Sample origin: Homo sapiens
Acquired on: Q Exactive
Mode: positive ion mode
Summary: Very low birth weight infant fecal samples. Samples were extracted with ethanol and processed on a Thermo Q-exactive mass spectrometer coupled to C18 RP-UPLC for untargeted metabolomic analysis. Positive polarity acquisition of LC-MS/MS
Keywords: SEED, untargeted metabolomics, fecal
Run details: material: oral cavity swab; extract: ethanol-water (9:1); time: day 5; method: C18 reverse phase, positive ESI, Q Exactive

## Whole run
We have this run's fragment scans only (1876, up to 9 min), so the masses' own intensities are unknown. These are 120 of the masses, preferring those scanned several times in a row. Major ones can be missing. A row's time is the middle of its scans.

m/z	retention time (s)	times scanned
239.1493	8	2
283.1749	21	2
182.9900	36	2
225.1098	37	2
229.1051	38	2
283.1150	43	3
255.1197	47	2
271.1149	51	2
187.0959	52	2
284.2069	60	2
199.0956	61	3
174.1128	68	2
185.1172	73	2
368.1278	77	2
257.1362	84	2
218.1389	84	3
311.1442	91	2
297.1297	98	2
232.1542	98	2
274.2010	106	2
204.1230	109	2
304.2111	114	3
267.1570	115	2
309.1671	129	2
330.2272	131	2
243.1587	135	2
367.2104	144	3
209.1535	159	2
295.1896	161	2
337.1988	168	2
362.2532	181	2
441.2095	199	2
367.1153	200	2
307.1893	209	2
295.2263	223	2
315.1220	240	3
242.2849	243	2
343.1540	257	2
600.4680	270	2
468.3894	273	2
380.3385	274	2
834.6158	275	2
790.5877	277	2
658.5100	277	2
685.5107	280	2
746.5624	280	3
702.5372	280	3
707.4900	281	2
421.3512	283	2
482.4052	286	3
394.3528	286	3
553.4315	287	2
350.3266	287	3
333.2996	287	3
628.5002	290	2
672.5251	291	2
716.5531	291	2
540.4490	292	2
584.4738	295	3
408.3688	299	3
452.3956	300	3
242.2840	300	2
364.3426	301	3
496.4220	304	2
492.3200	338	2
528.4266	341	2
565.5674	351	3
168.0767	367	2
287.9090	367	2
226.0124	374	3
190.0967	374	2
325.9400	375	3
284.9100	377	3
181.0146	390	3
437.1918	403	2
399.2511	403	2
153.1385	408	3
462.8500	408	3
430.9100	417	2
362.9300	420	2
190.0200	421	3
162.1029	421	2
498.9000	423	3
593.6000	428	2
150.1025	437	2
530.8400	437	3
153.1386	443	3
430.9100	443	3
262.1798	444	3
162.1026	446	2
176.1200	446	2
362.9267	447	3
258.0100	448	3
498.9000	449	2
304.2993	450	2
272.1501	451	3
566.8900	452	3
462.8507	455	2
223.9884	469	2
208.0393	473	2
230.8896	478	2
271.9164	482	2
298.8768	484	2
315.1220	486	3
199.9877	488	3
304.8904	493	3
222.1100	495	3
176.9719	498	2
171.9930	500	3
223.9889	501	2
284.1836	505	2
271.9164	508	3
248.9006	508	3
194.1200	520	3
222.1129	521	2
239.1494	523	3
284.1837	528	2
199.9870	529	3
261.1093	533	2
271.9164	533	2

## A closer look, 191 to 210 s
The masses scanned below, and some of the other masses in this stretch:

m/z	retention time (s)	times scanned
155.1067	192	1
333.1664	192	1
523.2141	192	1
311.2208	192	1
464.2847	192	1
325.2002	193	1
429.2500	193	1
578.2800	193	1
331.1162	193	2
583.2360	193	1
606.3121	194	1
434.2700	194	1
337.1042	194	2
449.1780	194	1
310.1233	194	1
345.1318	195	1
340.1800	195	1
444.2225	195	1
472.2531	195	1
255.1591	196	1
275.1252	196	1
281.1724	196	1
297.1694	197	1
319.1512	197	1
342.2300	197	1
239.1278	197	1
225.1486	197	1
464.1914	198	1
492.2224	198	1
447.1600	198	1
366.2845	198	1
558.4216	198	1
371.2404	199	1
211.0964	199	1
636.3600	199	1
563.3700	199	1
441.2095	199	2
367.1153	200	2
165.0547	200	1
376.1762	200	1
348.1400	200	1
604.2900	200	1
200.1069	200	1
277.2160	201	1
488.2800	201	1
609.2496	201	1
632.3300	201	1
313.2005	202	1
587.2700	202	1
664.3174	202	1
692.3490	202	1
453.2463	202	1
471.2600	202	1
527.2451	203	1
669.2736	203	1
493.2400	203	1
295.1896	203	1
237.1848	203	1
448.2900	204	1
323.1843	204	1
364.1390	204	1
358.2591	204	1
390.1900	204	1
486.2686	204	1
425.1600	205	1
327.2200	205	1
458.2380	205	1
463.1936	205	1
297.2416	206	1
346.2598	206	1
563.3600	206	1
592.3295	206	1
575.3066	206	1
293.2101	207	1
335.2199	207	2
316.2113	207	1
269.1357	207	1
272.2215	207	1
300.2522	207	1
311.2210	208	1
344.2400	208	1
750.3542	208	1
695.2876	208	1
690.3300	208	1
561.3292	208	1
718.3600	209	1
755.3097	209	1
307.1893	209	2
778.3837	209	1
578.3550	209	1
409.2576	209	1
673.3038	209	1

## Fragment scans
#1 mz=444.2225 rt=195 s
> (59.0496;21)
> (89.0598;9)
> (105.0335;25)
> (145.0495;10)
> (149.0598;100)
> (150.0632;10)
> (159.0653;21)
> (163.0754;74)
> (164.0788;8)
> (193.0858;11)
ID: Likely formula C21H30O9 ([M+NH4]+, ion C21H34NO9+). Class: Benzene and substituted derivatives.
Annotated peaks: 59.0496 = C3H7O+; 89.0598 = C4H9O2+; 105.0335 = C7H5O+; 145.0495 = C6H9O4+; 149.0598 = C9H9O2+; 159.0653 = C7H11O4+; 163.0754 = C10H11O2+; 193.0858 = C11H13O3+

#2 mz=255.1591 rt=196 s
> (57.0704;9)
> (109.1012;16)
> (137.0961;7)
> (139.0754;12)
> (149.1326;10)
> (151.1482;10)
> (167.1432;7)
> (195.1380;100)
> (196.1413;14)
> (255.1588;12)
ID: Composition C14H23O4+; not identified further.
Annotated peaks: 57.0704 = C4H9+; 109.1012 = C8H13+; 137.0961 = C9H13O+; 139.0754 = C8H11O2+; 149.1326 = C11H17+; 151.1482 = C11H19+; 167.1432 = C11H19O+ (C3H4O3 lost); 195.1380 = C12H19O2+ (C2H4O2 lost); 255.1588 = C14H23O4+ (precursor)

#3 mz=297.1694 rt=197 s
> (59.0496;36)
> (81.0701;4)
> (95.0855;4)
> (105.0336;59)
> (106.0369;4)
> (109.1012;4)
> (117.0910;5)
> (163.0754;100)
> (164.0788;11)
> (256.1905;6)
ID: Likely formula C16H24O5 ([M+H]+, ion C16H25O5+). Class: Benzene and substituted derivatives.
Ranked candidates for C16H24O5 [M+H]+: CC(CO)OCC(C)OCC(C)OC(=O)c1ccccc1: 0.19; 2-[2-(2-hydroxypropoxy)propoxy]propyl benzoate, CC(O)COC(C)COC(C)COC(=O)c1ccccc1: 0.05; none of these: 0.76
Annotated peaks: 59.0496 = C3H7O+; 95.0855 = C7H11+; 105.0336 = C7H5O+; 117.0910 = C6H13O2+; 163.0754 = C10H11O2+

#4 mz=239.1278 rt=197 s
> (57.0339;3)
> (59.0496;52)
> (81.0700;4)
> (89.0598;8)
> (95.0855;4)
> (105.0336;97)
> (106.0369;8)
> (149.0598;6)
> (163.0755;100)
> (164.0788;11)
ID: Likely formula C13H18O4 ([M+H]+, ion C13H19O4+).
Ranked candidates for C13H18O4 [M+H]+: 2-[2-(2-methoxyethoxy)ethoxy]-1-phenylethanone, COCCOCCOCC(=O)c1ccccc1: 0.14; 1-(2-hydroxypropoxy)propan-2-yl benzoate, CC(O)COCC(C)OC(=O)c1ccccc1: 0.09; none of these: 0.77
Annotated peaks: 59.0496 = C3H7O+; 89.0598 = C4H9O2+; 95.0855 = C7H11+; 105.0336 = C7H5O+; 149.0598 = C9H9O2+ (C4H10O2 lost); 163.0755 = C10H11O2+ (C3H8O2 lost)

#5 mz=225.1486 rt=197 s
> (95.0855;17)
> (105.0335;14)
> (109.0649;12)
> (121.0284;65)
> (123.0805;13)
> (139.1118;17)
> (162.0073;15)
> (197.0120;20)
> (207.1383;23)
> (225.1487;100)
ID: Likely formula C13H20O3 ([M+H]+, ion C13H21O3+).
Annotated peaks: 95.0855 = C7H11+; 105.0335 = C7H5O+; 109.0649 = C7H9O+; 121.0284 = C7H5O2+; 123.0805 = C8H11O+; 139.1118 = C9H15O+ (C4H6O2 lost); 207.1383 = C13H19O2+ (H2O lost); 225.1487 = C13H21O3+ (precursor)

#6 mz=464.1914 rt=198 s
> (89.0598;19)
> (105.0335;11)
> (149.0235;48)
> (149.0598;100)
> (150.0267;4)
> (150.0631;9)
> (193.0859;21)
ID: Likely formula C23H26O9 ([M+NH4]+, ion C23H30NO9+). Class: Benzene and substituted derivatives.
Ranked candidates for C23H26O9 [M+NH4]+: O=C(OCCOCCOC(=O)c1ccccc1C(=O)OCCOCCO)c1ccccc1 (in silico): 0.23; none of these: 0.77
Annotated peaks: 89.0598 = C4H9O2+; 105.0335 = C7H5O+; 149.0235 = C8H5O3+; 149.0598 = C9H9O2+; 193.0859 = C11H13O3+

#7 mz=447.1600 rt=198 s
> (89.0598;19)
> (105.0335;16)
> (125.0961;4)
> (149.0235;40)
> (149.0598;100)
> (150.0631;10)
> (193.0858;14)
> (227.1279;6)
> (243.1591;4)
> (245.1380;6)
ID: Low-mass fragments fit 89.0598 C4H9O2+. Possible markers: 89.0598 (polyethylene glycol unit). Tentative formulas, best first: C18H27N2O11+, score 0.22.

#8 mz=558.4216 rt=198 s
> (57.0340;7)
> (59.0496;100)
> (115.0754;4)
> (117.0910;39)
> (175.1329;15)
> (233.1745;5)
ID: Best structure, with high confidence: PPG (9), CC(O)COC(C)COC(C)COC(C)COC(C)COC(C)COC(C)COC(C)COC(C)CO (C27H56O10, [M+NH4]+). Class: Organooxygen compounds.
Ranked candidates for C27H56O10 [M+NH4]+: PPG (9), CC(O)COC(C)COC(C)COC(C)COC(C)COC(C)COC(C)COC(C)COC(C)CO: 0.97; none of these: 0.03
Annotated peaks: 57.0340 = C3H5O+; 59.0496 = C3H7O+; 117.0910 = C6H13O2+; 175.1329 = C9H19O3+; 233.1745 = C12H25O4+

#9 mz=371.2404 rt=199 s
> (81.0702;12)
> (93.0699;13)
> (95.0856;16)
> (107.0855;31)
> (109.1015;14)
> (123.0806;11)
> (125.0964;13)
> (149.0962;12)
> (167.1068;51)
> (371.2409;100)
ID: Ion formula probably C20H35O6+. Another ion of the same compound would help confirm this.
Annotated peaks: 81.0702 = C6H9+; 93.0699 = C7H9+; 95.0856 = C7H11+; 107.0855 = C8H11+; 109.1015 = C8H13+; 123.0806 = C8H11O+; 125.0964 = C8H13O+; 149.0962 = C10H13O+; 167.1068 = C10H15O2+; 371.2409 = C20H35O6+ (precursor)

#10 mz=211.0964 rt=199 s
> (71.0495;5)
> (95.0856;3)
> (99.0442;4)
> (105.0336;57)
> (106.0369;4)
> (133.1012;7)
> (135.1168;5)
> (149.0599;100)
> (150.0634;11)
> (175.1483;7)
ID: Tentatively 2-(2-Hydroxyethoxy)ethyl benzoate, O=C(OCCOCCO)c1ccccc1 or a related isomer (C11H14O4, [M+H]+). Class: Benzene and substituted derivatives.
Ranked candidates for C11H14O4 [M+H]+: 2-(2-Hydroxyethoxy)ethyl benzoate, O=C(OCCOCCO)c1ccccc1: 0.43; none of these: 0.57
Annotated peaks: 71.0495 = C4H7O+; 99.0442 = C5H7O2+; 105.0336 = C7H5O+; 133.1012 = C10H13+ (CH2O4 lost); 149.0599 = C9H9O2+ (C2H6O2 lost)

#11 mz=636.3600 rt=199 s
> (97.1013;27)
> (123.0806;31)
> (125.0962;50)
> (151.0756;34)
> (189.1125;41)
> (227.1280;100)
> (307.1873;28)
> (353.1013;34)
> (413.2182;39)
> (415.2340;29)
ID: Ion formula probably C30H54NO13+.
Annotated peaks: 97.1013 = C7H13+; 123.0806 = C8H11O+; 125.0962 = C8H13O+; 151.0756 = C9H11O2+; 189.1125 = C9H17O4+; 227.1280 = C12H19O4+; 413.2182 = C21H33O8+; 415.2340 = C21H35O8+

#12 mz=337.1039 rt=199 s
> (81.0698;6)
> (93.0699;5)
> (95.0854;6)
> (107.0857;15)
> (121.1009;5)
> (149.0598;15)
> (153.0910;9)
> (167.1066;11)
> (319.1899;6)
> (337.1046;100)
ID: Ion formula probably C15H22KO6+.
Annotated peaks: 81.0698 = C6H9+; 93.0699 = C7H9+; 95.0854 = C7H11+; 107.0857 = C8H11+; 121.1009 = C9H13+; 149.0598 = C9H9O2+; 153.0910 = C9H13O2+; 167.1066 = C10H15O2+; 337.1046 = C15H22KO6+ (precursor)

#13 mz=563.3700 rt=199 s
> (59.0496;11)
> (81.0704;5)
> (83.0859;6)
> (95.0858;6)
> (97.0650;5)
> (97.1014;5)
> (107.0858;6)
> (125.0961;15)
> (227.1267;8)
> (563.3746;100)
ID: Low-mass fragments fit 107.0858 C8H11+, 97.1014 C7H13+, 95.0858 C7H11+, 83.0859 C6H11+, 81.0704 C6H9+, 59.0496 C3H7O+. Tentative formulas, best first: C31H51N2O7+, score 0.16.

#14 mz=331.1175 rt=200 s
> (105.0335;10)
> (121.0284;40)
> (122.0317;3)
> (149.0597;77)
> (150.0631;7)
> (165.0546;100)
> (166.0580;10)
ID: Likely formula C18H18O6 ([M+H]+, ion C18H19O6+). Class: Benzene and substituted derivatives.
Ranked candidates for C18H18O6 [M+H]+: O=C(OCCOCCOC(=O)c1ccc(O)cc1)c1ccccc1 (in silico): 0.15; O=C(OCCOCCOC(=O)c1ccccc1O)c1ccccc1 (in silico): 0.03; none of these: 0.82
Annotated peaks: 105.0335 = C7H5O+; 121.0284 = C7H5O2+; 149.0597 = C9H9O2+; 165.0546 = C9H9O3+

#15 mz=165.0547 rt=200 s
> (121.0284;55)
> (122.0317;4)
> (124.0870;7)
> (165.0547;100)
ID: Composition C9H9O3+; not identified further.
Annotated peaks: 121.0284 = C7H5O2+ (C2H4O lost); 165.0547 = C9H9O3+ (precursor)

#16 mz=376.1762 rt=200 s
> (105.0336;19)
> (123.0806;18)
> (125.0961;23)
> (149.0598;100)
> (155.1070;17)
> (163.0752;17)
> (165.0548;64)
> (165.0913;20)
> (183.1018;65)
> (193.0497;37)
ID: Ion formula probably C20H26NO6+. A better scan would help confirm this.
Annotated peaks: 105.0336 = C7H5O+; 123.0806 = C8H11O+; 125.0961 = C8H13O+; 149.0598 = C9H9O2+; 155.1070 = C9H15O2+; 163.0752 = C10H11O2+; 165.0548 = C9H9O3+; 165.0913 = C10H13O2+; 183.1018 = C10H15O3+; 193.0497 = C10H9O4+

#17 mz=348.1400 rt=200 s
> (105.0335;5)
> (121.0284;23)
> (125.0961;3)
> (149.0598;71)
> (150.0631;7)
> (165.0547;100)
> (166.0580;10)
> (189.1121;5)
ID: Tentative formulas, best first: C13H22N3O8+, score 0.47.

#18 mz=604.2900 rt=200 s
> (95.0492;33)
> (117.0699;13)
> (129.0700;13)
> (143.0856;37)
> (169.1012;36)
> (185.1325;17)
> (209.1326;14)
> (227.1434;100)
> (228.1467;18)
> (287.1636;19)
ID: Low-mass fragments fit 169.1012 C13H13+, 143.0856 C11H11+, 129.0700 C10H9+, 117.0699 C9H9+. Tentative formulas, best first: C35H42NO8+, score 0.19.

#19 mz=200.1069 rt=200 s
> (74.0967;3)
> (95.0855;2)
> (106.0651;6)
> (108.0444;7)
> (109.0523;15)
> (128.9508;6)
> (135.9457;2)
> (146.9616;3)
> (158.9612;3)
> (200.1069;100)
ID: Likely formula C13H13NO ([M+H]+, ion C13H14NO+). Class: Benzene and substituted derivatives.
Annotated peaks: 95.0855 = C7H11+; 106.0651 = C7H8N+ (C6H6O lost); 108.0444 = C6H6NO+ (C7H8 lost); 109.0523 = C6H7NO+•; 200.1069 = C13H14NO+ (precursor)

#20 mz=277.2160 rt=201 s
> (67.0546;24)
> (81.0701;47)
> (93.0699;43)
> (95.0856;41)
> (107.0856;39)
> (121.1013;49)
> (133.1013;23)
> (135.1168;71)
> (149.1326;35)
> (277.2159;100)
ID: Composition C18H29O2+; not identified further. Class: Fatty Acyls.
Annotated peaks: 67.0546 = C5H7+; 81.0701 = C6H9+; 93.0699 = C7H9+; 95.0856 = C7H11+; 107.0856 = C8H11+; 121.1013 = C9H13+; 133.1013 = C10H13+; 135.1168 = C10H15+; 149.1326 = C11H17+; 277.2159 = C18H29O2+ (precursor)

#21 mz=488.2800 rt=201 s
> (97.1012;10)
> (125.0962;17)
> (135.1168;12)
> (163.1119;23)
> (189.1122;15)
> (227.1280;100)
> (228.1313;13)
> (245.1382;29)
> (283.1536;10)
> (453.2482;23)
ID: Low-mass fragments fit 135.1168 C10H15+, 97.1012 C7H13+.

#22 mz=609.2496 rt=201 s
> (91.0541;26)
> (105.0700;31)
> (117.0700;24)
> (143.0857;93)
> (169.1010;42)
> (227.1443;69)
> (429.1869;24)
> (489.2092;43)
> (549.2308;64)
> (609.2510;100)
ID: Likely formula C28H42O13 ([M+Na]+, ion C28H42NaO13+).
Annotated peaks: 91.0541 = C7H7+; 105.0700 = C8H9+; 117.0700 = C9H9+; 143.0857 = C11H11+; 169.1010 = C13H13+; 227.1443 = C16H19O+; 429.1869 = C22H30NaO7+; 549.2308 = C26H38NaO11+ (C2H4O2 lost); 609.2510 = C28H42NaO13+ (precursor)

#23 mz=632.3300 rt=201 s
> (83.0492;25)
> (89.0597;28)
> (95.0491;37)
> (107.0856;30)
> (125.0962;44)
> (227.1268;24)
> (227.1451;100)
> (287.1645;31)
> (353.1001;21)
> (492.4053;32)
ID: Likely formula C30H46O13 ([M+NH4]+, ion C30H50NO13+).
Annotated peaks: 83.0492 = C5H7O+; 89.0597 = C4H9O2+; 95.0491 = C6H7O+; 107.0856 = C8H11+; 125.0962 = C8H13O+; 227.1268 = C12H19O4+; 287.1645 = C18H23O3+

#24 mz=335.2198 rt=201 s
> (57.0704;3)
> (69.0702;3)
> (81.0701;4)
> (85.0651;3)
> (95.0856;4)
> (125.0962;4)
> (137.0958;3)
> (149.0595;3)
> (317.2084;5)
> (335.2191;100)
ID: Ion formula probably C18H32NaO4+.
Annotated peaks: 57.0704 = C4H9+; 69.0702 = C5H9+; 81.0701 = C6H9+; 85.0651 = C5H9O+; 95.0856 = C7H11+; 125.0962 = C8H13O+; 137.0958 = C9H13O+; 149.0595 = C9H9O2+; 317.2084 = C18H30NaO3+ (H2O lost); 335.2191 = C18H32NaO4+ (precursor)

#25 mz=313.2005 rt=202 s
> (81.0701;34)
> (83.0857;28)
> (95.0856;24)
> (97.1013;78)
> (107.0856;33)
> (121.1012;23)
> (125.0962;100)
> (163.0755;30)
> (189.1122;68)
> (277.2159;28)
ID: Ion formula probably C17H29O5+.
Annotated peaks: 81.0701 = C6H9+; 83.0857 = C6H11+; 95.0856 = C7H11+; 97.1013 = C7H13+; 107.0856 = C8H11+; 121.1012 = C9H13+; 125.0962 = C8H13O+; 163.0755 = C10H11O2+; 189.1122 = C9H17O4+

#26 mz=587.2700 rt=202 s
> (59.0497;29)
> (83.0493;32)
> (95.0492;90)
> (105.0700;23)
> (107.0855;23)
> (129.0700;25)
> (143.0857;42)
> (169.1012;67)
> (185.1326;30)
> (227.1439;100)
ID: Appears at about the same time as scan 22, and the two masses fit one molecule, C28H42O13, as [M+Na]+ there and [M+H]+ here. That would make the ion C28H43O13+.
Annotated peaks: 59.0497 = C3H7O+; 83.0493 = C5H7O+; 95.0492 = C6H7O+; 105.0700 = C8H9+; 107.0855 = C8H11+; 129.0700 = C10H9+; 143.0857 = C11H11+; 169.1012 = C13H13+; 185.1326 = C14H17+; 227.1439 = C16H19O+

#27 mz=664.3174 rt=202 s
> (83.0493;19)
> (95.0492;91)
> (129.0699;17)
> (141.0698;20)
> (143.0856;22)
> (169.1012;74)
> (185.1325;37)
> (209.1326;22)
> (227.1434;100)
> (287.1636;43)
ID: Likely formula C30H46O15 ([M+NH4]+, ion C30H50NO15+).
Annotated peaks: 83.0493 = C5H7O+; 95.0492 = C6H7O+; 129.0699 = C10H9+; 141.0698 = C11H9+; 143.0856 = C11H11+; 169.1012 = C13H13+; 185.1325 = C14H17+; 209.1326 = C16H17+; 227.1434 = C16H19O+; 287.1636 = C18H23O3+

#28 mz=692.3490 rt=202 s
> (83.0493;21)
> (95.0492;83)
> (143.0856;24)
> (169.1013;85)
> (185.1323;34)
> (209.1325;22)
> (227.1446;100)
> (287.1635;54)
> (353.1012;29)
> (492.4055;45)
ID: Low-mass fragments fit 169.1013 C13H13+, 143.0856 C11H11+.

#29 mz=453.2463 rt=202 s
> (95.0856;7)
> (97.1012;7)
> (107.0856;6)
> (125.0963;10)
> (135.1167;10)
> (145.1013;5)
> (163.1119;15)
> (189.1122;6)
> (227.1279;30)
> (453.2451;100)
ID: Ion formula probably C24H37O8+. Another ion of the same compound would help confirm this.
Annotated peaks: 95.0856 = C7H11+; 97.1012 = C7H13+; 107.0856 = C8H11+; 125.0963 = C8H13O+; 135.1167 = C10H15+; 145.1013 = C11H13+; 163.1119 = C11H15O+; 189.1122 = C9H17O4+; 227.1279 = C12H19O4+; 453.2451 = C24H37O8+ (precursor)

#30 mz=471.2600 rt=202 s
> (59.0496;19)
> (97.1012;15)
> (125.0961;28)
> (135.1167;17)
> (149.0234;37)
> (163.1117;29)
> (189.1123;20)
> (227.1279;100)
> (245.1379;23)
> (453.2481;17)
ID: Likely formula C24H38O9 ([M+H]+, ion C24H39O9+).
Annotated peaks: 59.0496 = C3H7O+; 97.1012 = C7H13+; 125.0961 = C8H13O+; 135.1167 = C10H15+; 149.0234 = C8H5O3+; 163.1117 = C11H15O+; 189.1123 = C9H17O4+; 227.1279 = C12H19O4+; 245.1379 = C12H21O5+; 453.2481 = C24H37O8+ (H2O lost)

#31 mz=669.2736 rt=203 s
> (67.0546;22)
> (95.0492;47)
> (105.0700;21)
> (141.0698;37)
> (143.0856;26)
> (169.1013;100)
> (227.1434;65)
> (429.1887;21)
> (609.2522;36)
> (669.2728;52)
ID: Comes out with scan 27, and the two masses fit one molecule, C30H46O15, as [M+NH4]+ there and [M+Na]+ here. So this ion is probably C30H46NaO15+.
Annotated peaks: 67.0546 = C5H7+; 95.0492 = C6H7O+; 105.0700 = C8H9+; 141.0698 = C11H9+; 143.0856 = C11H11+; 169.1013 = C13H13+; 227.1434 = C16H19O+; 429.1887 = C22H30NaO7+; 609.2522 = C28H42NaO13+ (C2H4O2 lost); 669.2728 = C30H46NaO15+ (precursor)

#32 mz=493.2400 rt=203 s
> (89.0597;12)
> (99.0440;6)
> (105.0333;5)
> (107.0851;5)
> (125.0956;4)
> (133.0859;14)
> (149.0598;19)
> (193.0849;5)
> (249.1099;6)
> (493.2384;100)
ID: Comes out with scan 30, and together they fit one molecule, C24H38O9, as [M+H]+ there and [M+Na]+ here. That would make the ion C24H38NaO9+.
Annotated peaks: 89.0597 = C4H9O2+; 99.0440 = C5H7O2+; 105.0333 = C7H5O+; 107.0851 = C8H11+; 125.0956 = C8H13O+; 133.0859 = C6H13O3+; 149.0598 = C9H9O2+; 249.1099 = C12H18NaO4+; 493.2384 = C24H38NaO9+ (precursor)

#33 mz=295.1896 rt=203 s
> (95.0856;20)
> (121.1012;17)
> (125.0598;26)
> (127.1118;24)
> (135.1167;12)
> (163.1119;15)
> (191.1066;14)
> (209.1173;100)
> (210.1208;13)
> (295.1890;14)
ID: Likely formula C17H26O4 ([M+H]+, ion C17H27O4+).
Annotated peaks: 95.0856 = C7H11+; 121.1012 = C9H13+; 125.0598 = C7H9O2+; 127.1118 = C8H15O+; 135.1167 = C10H15+; 163.1119 = C11H15O+; 191.1066 = C12H15O2+; 209.1173 = C12H17O3+ (C5H10O lost); 295.1890 = C17H27O4+ (precursor)

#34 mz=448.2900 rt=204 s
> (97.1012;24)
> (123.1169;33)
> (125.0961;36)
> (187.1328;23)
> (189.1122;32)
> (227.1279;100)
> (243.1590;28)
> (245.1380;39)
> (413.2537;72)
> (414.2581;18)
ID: Ion formula probably C22H42NO8+.
Annotated peaks: 97.1012 = C7H13+; 123.1169 = C9H15+; 125.0961 = C8H13O+; 187.1328 = C10H19O3+; 189.1122 = C9H17O4+; 227.1279 = C12H19O4+; 243.1590 = C13H23O4+; 245.1380 = C12H21O5+; 413.2537 = C22H37O7+ (H2O + NH3 lost)

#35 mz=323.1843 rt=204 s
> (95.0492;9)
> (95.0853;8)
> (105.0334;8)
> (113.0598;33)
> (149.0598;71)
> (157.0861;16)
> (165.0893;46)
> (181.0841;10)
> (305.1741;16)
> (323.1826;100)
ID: Losses from the precursor: H2O to 305.1741. Low-mass fragments fit 95.0853 C7H11+. Tentative formulas, best first: C16H28NaO5+, score 0.13.

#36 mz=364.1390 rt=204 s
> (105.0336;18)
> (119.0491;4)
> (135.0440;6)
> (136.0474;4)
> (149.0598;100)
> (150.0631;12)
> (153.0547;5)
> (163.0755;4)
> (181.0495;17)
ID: Likely formula C18H18O7 ([M+NH4]+, ion C18H22NO7+).
Annotated peaks: 105.0336 = C7H5O+; 135.0440 = C8H7O2+; 149.0598 = C9H9O2+; 153.0547 = C8H9O3+; 181.0495 = C9H9O4+

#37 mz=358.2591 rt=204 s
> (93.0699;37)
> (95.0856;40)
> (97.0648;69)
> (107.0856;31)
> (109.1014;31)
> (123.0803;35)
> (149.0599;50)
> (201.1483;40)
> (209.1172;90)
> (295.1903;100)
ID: Likely formula C19H32O5 ([M+NH4]+, ion C19H36NO5+).
Annotated peaks: 93.0699 = C7H9+; 95.0856 = C7H11+; 97.0648 = C6H9O+; 107.0856 = C8H11+; 109.1014 = C8H13+; 123.0803 = C8H11O+; 149.0599 = C9H9O2+; 201.1483 = C11H21O3+; 295.1903 = C17H27O4+

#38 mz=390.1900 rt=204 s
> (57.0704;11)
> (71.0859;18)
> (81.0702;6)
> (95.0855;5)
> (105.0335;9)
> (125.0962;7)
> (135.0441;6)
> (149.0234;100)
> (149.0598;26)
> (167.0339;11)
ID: Low-mass fragments fit 95.0855 C7H11+, 81.0702 C6H9+, 71.0859 C5H11+, 57.0704 C4H9+. Tentative formulas, best first: C21H28NO6+, score 0.43.

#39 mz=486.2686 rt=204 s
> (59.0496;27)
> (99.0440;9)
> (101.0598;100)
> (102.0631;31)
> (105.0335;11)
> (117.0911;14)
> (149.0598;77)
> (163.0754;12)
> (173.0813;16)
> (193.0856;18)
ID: Low-mass fragments fit 59.0496 C3H7O+.

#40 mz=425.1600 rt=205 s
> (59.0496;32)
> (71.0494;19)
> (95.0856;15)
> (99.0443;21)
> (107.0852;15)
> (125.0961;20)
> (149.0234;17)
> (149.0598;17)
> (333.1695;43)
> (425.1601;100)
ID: Tentative formulas, best first: C24H25O7+, score 0.63. If C24H25O7+: fragments: 149.0598 C9H9O2+, 149.0234 C8H5O3+, 125.0961 C8H13O+, 107.0852 C8H11+, 99.0443 C5H7O2+, 95.0856 C7H11+, 71.0494 C4H7O+, 59.0496 C3H7O+.

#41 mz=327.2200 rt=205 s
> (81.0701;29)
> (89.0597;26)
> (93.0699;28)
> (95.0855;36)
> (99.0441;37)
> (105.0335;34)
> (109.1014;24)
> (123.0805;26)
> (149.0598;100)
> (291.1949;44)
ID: Low-mass fragments fit 109.1014 C8H13+, 95.0855 C7H11+, 93.0699 C7H9+, 89.0597 C4H9O2+, 81.0701 C6H9+. Possible markers: 89.0597 (polyethylene glycol unit).

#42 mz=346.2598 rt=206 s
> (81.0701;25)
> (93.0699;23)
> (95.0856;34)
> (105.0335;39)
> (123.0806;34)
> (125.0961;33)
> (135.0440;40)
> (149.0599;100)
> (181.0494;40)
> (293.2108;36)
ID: Likely formula C18H32O5 ([M+NH4]+, ion C18H36NO5+).
Annotated peaks: 81.0701 = C6H9+; 93.0699 = C7H9+; 95.0856 = C7H11+; 105.0335 = C7H5O+; 123.0806 = C8H11O+; 125.0961 = C8H13O+; 135.0440 = C8H7O2+; 149.0599 = C9H9O2+; 293.2108 = C18H29O3+ (2 H2O + NH3 lost)

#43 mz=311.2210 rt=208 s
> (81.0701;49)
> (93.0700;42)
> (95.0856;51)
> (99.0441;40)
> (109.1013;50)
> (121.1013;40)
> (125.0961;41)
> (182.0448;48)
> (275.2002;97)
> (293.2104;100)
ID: Appears at about the same time as scan 42, and the two masses fit one molecule, C18H32O5, as [M+NH4]+ there and [M+H-H2O]+ here. The ion is then C18H31O4+.
Annotated peaks: 81.0701 = C6H9+; 93.0700 = C7H9+; 95.0856 = C7H11+; 99.0441 = C5H7O2+; 109.1013 = C8H13+; 121.1013 = C9H13+; 125.0961 = C8H13O+; 275.2002 = C18H27O2+ (2 H2O lost); 293.2104 = C18H29O3+ (H2O lost)

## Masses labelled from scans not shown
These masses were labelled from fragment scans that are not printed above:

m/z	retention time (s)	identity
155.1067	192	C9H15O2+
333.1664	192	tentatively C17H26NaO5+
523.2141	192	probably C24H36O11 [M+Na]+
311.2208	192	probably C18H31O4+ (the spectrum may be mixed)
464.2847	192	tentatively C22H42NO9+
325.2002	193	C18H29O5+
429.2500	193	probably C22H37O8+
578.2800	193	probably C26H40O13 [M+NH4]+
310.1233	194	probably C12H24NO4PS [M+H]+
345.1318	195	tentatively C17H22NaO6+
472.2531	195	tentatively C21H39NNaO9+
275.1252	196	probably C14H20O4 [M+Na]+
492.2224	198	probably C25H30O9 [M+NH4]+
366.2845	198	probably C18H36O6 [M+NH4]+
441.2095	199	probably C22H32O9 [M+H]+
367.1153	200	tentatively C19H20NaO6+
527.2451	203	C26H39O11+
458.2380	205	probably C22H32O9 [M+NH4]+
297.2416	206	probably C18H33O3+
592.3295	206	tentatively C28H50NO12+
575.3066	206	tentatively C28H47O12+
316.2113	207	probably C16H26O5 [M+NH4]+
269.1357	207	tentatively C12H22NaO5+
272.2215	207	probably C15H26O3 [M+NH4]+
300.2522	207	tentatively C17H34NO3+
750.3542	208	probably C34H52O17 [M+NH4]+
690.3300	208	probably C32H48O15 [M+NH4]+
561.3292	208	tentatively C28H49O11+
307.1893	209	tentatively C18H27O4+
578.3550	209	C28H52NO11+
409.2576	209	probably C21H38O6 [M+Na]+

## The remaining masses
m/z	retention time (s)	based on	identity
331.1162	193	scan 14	probably C18H18O6 [M+H]+
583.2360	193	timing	probably [M+Na]+ of the molecule that gives 578.2800 (C26H40O13)
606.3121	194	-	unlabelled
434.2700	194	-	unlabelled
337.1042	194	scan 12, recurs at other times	tentatively C15H22KO6+ (perhaps background, or a peak's tail)
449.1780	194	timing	probably [M+Na]+ of the molecule that gives 444.2225 (C21H30O9)
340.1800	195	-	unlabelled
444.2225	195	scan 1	probably C21H30O9 [M+NH4]+
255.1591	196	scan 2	C14H23O4+
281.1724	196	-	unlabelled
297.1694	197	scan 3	probably C16H24O5 [M+H]+
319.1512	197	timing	probably [M+Na]+ of the molecule that gives 297.1694 (C16H24O5)
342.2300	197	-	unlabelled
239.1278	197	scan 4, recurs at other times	probably C13H18O4 [M+H]+ (perhaps background, or a peak's tail)
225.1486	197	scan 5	probably C13H20O3 [M+H]+
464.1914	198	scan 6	probably C23H26O9 [M+NH4]+
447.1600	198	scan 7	unlabelled
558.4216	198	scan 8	PPG (9), C27H56O10 [M+NH4]+, usually a lab contaminant
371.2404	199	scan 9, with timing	tentatively C20H35O6+, though it may just be [M+Na]+ of the molecule that gives 366.2845 (C18H36O6)
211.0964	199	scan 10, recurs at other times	tentatively 2-(2-Hydroxyethoxy)ethyl benzoate or an isomer, C11H14O4 [M+H]+, usually a lab contaminant (perhaps background, or a peak's tail)
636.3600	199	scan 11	tentatively C30H54NO13+
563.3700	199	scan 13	unlabelled
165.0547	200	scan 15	C9H9O3+
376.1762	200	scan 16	tentatively C20H26NO6+
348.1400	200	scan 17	unlabelled
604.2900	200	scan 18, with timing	probably [M+NH4]+ of the molecule that gives 609.2496 (C28H42O13)
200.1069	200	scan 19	probably C13H13NO [M+H]+
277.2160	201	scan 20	C18H29O2+
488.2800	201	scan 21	unlabelled
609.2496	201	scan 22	probably C28H42O13 [M+Na]+
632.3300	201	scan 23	probably C30H46O13 [M+NH4]+
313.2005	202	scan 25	tentatively C17H29O5+
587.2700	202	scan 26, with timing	probably [M+H]+ of the molecule that gives 609.2496 (C28H42O13)
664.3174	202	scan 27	probably C30H46O15 [M+NH4]+
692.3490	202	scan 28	unlabelled
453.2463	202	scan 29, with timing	probably [M+H-H2O]+ of the molecule that gives 471.2600 (C24H38O9)
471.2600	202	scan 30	probably C24H38O9 [M+H]+
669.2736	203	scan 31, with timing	probably [M+Na]+ of the molecule that gives 664.3174 (C30H46O15)
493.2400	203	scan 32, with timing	probably [M+Na]+ of the molecule that gives 471.2600 (C24H38O9)
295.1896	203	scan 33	probably C17H26O4 [M+H]+
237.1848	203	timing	probably [M+H-H2O]+ of the molecule that gives 272.2215 (C15H26O3)
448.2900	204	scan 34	tentatively C22H42NO8+
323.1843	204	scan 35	unlabelled
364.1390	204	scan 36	probably C18H18O7 [M+NH4]+
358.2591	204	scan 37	probably C19H32O5 [M+NH4]+
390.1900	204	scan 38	unlabelled
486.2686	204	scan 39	unlabelled
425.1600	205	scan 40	unlabelled
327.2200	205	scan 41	unlabelled
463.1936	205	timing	probably [M+Na]+ of the molecule that gives 458.2380 (C22H32O9)
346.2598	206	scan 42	probably C18H32O5 [M+NH4]+
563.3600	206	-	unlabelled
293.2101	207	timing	probably [M+H-2H2O]+ of the molecule that gives 346.2598 (C18H32O5)
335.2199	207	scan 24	tentatively C18H32NaO4+
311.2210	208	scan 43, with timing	probably [M+H-H2O]+ of the molecule that gives 346.2598 (C18H32O5)
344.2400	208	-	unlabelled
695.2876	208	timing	probably [M+Na]+ of the molecule that gives 690.3300 (C32H48O15)
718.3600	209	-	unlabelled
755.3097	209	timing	probably [M+Na]+ of the molecule that gives 750.3542 (C34H52O17)
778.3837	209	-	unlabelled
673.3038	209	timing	probably [M+H]+ of the molecule that gives 690.3300 (C32H48O15)

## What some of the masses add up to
- At 193 s, 2 masses probably come from one molecule, C26H40O13: 578.2800 [M+NH4]+ and 583.2360 [M+Na]+.
- At 195 s, 2 masses probably come from one molecule, C21H30O9: 444.2225 [M+NH4]+ and 449.1780 [M+Na]+.
- At 197 s, 2 masses probably come from one molecule, C16H24O5: 297.1694 [M+H]+ and 319.1512 [M+Na]+.
- At 201 s, 3 masses probably come from one molecule, C28H42O13: 609.2496 [M+Na]+, 587.2700 [M+H]+ and 604.2900 [M+NH4]+.
- At 202 s, 2 masses probably come from one molecule, C30H46O15: 664.3174 [M+NH4]+ and 669.2736 [M+Na]+.
- At 202 s, 3 masses probably come from one molecule, C24H38O9: 471.2600 [M+H]+, 493.2400 [M+Na]+ and 453.2463 [M+H-H2O]+.
- At 205 s, 2 masses probably come from one molecule, C22H32O9: 458.2380 [M+NH4]+ and 463.1936 [M+Na]+.
- At 206 s, 3 masses probably come from one molecule, C18H32O5: 346.2598 [M+NH4]+, 311.2210 [M+H-H2O]+ and 293.2101 [M+H-2H2O]+.
- At 207 s, 2 masses probably come from one molecule, C15H26O3: 272.2215 [M+NH4]+ and 237.1848 [M+H-H2O]+.
- At 208 s, 2 masses probably come from one molecule, C34H52O17: 750.3542 [M+NH4]+ and 755.3097 [M+Na]+.
- At 208 s, 3 masses probably come from one molecule, C32H48O15: 690.3300 [M+NH4]+, 673.3038 [M+H]+ and 695.2876 [M+Na]+.